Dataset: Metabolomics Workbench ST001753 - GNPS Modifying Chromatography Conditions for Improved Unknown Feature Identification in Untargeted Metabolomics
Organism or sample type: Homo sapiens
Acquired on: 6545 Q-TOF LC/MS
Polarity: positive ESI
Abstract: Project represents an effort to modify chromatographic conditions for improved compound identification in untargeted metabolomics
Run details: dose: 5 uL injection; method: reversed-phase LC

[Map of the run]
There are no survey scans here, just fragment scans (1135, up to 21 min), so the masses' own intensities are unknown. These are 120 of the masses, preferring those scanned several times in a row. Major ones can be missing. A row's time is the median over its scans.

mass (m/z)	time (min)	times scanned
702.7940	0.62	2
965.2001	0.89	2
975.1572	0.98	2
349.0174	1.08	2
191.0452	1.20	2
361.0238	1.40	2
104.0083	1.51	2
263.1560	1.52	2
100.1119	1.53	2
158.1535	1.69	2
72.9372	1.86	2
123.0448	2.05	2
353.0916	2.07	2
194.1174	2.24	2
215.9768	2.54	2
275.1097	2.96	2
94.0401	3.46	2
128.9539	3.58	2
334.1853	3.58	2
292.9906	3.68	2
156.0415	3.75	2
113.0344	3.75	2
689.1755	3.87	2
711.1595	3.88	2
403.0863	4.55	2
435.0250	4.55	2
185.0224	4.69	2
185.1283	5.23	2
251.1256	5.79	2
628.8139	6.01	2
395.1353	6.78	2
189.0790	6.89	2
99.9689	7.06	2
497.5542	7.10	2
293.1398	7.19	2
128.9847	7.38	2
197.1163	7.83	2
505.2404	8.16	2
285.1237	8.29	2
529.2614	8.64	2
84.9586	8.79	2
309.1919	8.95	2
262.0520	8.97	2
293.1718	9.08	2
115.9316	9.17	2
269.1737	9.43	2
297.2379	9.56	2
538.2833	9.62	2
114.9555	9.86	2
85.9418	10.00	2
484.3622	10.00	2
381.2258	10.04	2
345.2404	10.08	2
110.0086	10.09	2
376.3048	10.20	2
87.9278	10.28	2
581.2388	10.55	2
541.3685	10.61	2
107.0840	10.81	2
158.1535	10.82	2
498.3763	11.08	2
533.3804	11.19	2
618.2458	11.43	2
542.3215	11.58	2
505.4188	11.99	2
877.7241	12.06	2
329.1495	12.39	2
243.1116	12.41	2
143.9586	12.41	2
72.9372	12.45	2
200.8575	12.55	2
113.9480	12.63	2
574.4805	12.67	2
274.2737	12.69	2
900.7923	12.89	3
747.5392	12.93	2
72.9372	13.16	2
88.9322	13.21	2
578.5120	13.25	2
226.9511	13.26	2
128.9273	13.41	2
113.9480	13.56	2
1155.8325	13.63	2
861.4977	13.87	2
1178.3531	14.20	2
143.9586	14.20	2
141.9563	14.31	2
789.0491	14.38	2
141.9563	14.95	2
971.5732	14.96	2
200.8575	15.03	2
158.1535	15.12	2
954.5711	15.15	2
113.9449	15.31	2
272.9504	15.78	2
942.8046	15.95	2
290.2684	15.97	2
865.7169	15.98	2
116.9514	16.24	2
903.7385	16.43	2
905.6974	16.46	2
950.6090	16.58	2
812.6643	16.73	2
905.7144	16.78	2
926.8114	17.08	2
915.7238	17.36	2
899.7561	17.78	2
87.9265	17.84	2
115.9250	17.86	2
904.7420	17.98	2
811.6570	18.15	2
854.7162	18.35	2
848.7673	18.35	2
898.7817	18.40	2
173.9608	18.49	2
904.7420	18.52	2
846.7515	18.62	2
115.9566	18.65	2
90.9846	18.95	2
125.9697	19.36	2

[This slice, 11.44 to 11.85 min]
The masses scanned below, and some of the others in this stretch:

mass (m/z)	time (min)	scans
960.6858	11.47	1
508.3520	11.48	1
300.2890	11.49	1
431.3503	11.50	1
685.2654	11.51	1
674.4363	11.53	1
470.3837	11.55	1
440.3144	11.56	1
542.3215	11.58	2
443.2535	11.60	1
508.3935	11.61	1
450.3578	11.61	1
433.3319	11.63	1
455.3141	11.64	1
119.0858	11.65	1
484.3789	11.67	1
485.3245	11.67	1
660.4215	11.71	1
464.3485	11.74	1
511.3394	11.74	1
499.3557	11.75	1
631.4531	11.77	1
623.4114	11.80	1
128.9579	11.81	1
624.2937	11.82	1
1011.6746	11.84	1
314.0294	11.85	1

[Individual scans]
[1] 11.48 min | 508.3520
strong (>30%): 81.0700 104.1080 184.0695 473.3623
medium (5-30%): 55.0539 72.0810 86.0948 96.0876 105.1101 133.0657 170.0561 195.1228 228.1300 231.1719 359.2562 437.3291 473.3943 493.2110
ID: Low-mass fragments fit 104.1080 C5H14NO+, 81.0700 C6H9+, 72.0810 C4H10N+, 55.0539 C4H7+. Formula: undetermined. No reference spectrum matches.

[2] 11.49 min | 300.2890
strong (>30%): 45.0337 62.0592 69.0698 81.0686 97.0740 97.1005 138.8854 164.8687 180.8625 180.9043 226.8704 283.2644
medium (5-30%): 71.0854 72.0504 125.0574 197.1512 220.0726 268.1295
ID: Composition C18H38NO2+; not identified further. (p = 0.97).
Ranked candidates:
  Palmitoylethanolamide, CCCCCCCCCCCCCCCC(=O)NCCO as [M+H]+, p=0.17
  9E-hexadecenyl acetate, CCCCCCC=CCCCCCCCCOC(C)=O as [M+NH4]+, p=0.04
  12Z-Hexadecenyl acetate, CCCC=CCCCCCCCCCCCOC(C)=O as [M+NH4]+, p=0.04
  other, p=0.75
Peak formulas, by exact mass:
  45.0337 = C2H5O+
  62.0592 = C2H8NO+
  69.0698 = C5H9+
  71.0854 = C5H11+
  81.0686 = C6H9+
  97.1005 = C7H13+
  283.2644 = C18H35O2+ (NH3 lost)

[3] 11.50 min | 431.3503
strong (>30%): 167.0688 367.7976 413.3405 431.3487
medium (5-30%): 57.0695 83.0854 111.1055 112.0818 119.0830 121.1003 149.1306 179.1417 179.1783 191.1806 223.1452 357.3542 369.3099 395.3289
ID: Tentative composition C28H47O3+.

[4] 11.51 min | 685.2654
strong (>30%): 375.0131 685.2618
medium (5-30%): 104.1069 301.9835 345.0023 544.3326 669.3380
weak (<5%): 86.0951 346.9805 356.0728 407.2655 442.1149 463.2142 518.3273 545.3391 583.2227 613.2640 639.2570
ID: Precursor loses CH2O2 to 639.2570. Low-mass fragments fit 104.1069 C5H14NO+, 86.0951 C5H12N+. Formula: undetermined. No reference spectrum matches.

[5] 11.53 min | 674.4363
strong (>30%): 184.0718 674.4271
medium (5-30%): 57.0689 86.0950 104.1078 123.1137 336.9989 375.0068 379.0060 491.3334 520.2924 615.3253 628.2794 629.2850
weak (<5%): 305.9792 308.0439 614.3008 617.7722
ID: Low-mass fragments fit 104.1078 C5H14NO+, 57.0689 C4H9+. Formula: undetermined. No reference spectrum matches.

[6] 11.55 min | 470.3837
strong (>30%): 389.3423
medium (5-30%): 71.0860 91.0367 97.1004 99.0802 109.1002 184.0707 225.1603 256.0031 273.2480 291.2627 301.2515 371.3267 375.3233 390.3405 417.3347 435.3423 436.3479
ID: Tentative composition C27H52NO5+. (p = 0.57).
Peak formulas, by exact mass:
  71.0860 = C5H11+
  97.1004 = C7H13+
  99.0802 = C6H11O+
  109.1002 = C8H13+
  375.3233 = C25H43O2+
  389.3423 = C26H45O2+
  417.3347 = C27H45O3+ (2 H2O + NH3 lost)

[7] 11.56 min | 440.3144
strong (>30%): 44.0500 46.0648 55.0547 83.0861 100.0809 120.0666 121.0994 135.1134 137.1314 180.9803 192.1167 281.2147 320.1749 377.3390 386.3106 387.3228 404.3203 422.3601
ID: Low-mass fragments fit 83.0861 C6H11+, 55.0547 C4H7+, 46.0648 C2H8N+, 44.0500 C2H6N+. Formula: undetermined. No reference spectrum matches.

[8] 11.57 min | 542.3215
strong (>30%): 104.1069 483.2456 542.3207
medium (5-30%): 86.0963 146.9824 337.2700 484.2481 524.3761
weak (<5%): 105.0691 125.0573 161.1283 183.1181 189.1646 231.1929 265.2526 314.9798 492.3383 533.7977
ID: C26H50NNaO7P+; most likely C26H50NO7P as [M+Na]+. No structure assigned. (p = 0.95). Class: Glycerophospholipids.
Peak formulas, by exact mass:
  86.0963 = C5H12N+
  104.1069 = C5H14NO+
  105.0691 = C8H9+
  125.0573 = C5H10NaO2+
  146.9824 = C2H5NaO4P+
  265.2526 = C18H33O+
  337.2700 = C19H38NaO3+
  483.2456 = C23H41NaO7P+ (C3H9N lost)
  542.3207 = C26H50NNaO7P+ (precursor)

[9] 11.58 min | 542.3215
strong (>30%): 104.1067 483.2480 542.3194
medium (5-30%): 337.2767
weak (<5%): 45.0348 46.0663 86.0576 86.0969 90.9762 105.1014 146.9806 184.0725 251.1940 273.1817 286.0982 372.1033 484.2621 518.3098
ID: Tentatively the lipid LPC 20:5 (C28H48NO7P, [M+H]+). (p = 0.57).
Peak formulas, by exact mass:
  104.1067 = C5H14NO+
  184.0725 = C5H15NO4P+
  483.2480 = C25H40O7P+ (C3H9N lost)
  542.3194 = C28H49NO7P+ (precursor)

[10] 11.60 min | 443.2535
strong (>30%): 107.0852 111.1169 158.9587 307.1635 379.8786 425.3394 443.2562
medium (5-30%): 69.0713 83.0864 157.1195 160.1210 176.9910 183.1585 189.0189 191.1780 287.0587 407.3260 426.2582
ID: Low-mass fragments fit 111.1169 C8H15+, 107.0852 C8H11+, 83.0864 C6H11+. Formula: undetermined. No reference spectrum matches.

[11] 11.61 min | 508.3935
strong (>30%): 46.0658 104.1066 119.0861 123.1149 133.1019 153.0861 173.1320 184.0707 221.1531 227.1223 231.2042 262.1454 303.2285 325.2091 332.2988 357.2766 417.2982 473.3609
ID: Low-mass fragments fit 173.1320 C13H17+, 133.1019 C10H13+, 119.0861 C9H11+, 104.1066 C5H14NO+, 46.0658 C2H8N+. Formula: undetermined. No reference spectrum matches.

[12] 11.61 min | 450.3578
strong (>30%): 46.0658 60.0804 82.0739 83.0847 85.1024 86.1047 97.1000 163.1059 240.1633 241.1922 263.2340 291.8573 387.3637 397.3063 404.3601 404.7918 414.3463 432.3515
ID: Tentative composition C27H48NO4+. Another ion of the same compound would help confirm this. Much of the strong signal is not assigned to this ion.

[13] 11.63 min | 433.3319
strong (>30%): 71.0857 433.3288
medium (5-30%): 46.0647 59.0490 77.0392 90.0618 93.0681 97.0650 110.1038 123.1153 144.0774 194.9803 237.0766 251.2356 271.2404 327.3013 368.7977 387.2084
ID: Composition C27H45O4+; not identified further.

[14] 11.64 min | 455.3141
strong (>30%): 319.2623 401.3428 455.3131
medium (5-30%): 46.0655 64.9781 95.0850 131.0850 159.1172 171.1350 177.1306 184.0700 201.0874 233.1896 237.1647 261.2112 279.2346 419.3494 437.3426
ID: Tentative composition C27H44NaO4+. Another ion of the same compound would help confirm this.

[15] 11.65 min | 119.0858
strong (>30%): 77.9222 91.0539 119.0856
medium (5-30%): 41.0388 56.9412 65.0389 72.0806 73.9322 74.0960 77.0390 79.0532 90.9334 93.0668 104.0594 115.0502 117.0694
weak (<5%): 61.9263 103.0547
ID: Composition C9H11+; not identified further. (p = 0.99).
Peak formulas, by exact mass:
  41.0388 = C3H5+ (C6H6 lost)
  65.0389 = C5H5+ (C4H6 lost)
  77.0390 = C6H5+ (C3H6 lost)
  79.0532 = C6H7+ (C3H4 lost)
  91.0539 = C7H7+ (C2H4 lost)
  119.0856 = C9H11+ (precursor)

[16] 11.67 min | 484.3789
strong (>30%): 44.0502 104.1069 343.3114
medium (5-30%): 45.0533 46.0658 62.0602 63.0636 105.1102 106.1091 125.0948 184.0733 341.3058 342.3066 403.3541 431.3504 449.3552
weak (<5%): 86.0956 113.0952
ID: Low-mass fragments fit 104.1069 C5H14NO+, 62.0602 C2H8NO+, 46.0658 C2H8N+, 44.0502 C2H6N+. Formula: undetermined. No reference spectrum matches.

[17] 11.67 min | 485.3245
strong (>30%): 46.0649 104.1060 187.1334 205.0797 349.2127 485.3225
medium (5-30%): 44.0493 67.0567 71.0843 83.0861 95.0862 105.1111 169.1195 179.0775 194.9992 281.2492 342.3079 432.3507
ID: Low-mass fragments fit 104.1060 C5H14NO+, 95.0862 C7H11+, 83.0861 C6H11+, 71.0843 C5H11+, 46.0649 C2H8N+, 44.0493 C2H6N+. Formula: undetermined. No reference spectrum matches.

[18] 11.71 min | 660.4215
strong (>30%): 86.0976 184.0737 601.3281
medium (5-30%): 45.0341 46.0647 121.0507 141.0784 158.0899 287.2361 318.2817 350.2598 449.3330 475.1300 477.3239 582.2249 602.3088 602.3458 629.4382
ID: Low-mass fragments fit 46.0647 C2H8N+, 45.0341 C2H5O+. Formula: undetermined. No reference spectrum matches.

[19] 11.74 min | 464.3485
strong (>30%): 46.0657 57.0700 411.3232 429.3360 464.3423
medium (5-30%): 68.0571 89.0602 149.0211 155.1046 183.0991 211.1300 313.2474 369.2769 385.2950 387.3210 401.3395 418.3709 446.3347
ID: Formula candidates: C26H46N3O4+, score 0.70. If right, neutral C26H45N3O4, [M+H]+. Assuming C26H46N3O4+: fragments: 446.3347 C26H44N3O3+, 411.3232 C23H43N2O4+, 387.3210 C21H43N2O4+, 313.2474 C17H33N2O3+, 57.0700 C4H9+, 46.0657 C2H8N+. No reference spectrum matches.

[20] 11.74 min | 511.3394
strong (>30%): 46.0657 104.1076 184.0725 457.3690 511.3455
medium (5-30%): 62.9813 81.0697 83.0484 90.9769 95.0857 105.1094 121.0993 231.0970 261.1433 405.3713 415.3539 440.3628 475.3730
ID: Low-mass fragments fit 104.1076 C5H14NO+, 95.0857 C7H11+, 81.0697 C6H9+, 46.0657 C2H8N+. Formula: undetermined. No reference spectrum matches.

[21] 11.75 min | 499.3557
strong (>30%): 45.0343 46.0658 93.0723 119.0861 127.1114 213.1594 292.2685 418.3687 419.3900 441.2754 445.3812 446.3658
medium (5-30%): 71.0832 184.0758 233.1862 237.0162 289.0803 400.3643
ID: Precursor loses HPO3 to 419.3900. Low-mass fragments fit 119.0861 C9H11+, 46.0658 C2H8N+, 45.0343 C2H5O+. Formula: undetermined. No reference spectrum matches.

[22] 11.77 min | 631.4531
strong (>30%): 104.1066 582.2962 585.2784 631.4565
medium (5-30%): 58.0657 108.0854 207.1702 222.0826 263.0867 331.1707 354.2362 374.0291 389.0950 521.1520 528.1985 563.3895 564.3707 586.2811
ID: Precursor loses C5H8 to 563.3895. Low-mass fragments fit 104.1066 C5H14NO+, 58.0657 C3H8N+. Formula: undetermined. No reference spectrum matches.

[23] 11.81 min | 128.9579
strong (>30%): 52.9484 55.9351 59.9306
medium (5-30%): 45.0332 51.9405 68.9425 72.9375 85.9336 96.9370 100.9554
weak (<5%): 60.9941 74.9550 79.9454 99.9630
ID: Likely inorganic or metal-containing ion. (p = 0.80)

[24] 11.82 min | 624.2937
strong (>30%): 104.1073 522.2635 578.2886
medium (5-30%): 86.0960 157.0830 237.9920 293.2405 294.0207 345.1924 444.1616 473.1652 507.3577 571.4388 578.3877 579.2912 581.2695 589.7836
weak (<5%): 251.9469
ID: Precursor loses CH2O2 to 578.2886. Low-mass fragments fit 104.1073 C5H14NO+, 86.0960 C5H12N+. Formula: undetermined. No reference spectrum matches.

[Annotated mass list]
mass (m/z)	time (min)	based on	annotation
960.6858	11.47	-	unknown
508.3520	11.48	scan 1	unknown
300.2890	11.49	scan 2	C18H38NO2+
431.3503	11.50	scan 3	tentatively C28H47O3+
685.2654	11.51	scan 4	unknown
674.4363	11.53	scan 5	unknown
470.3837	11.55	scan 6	tentatively C27H52NO5+
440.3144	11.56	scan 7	unknown
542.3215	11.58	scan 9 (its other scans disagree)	tentatively LPC 20:5, C28H48NO7P [M+H]+
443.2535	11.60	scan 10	unknown
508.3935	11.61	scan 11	unknown
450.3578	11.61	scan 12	tentatively C27H48NO4+ (the spectrum may be mixed)
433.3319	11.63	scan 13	probably C27H45O4+
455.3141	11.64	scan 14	tentatively C27H44NaO4+
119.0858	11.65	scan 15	C9H11+
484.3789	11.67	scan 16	unknown
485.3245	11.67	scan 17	unknown
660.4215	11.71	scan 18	unknown
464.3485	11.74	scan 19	unknown
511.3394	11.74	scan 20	unknown
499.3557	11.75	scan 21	unknown
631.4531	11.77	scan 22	unknown
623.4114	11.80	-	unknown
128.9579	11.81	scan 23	probably an inorganic or metal-containing ion
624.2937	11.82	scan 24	unknown
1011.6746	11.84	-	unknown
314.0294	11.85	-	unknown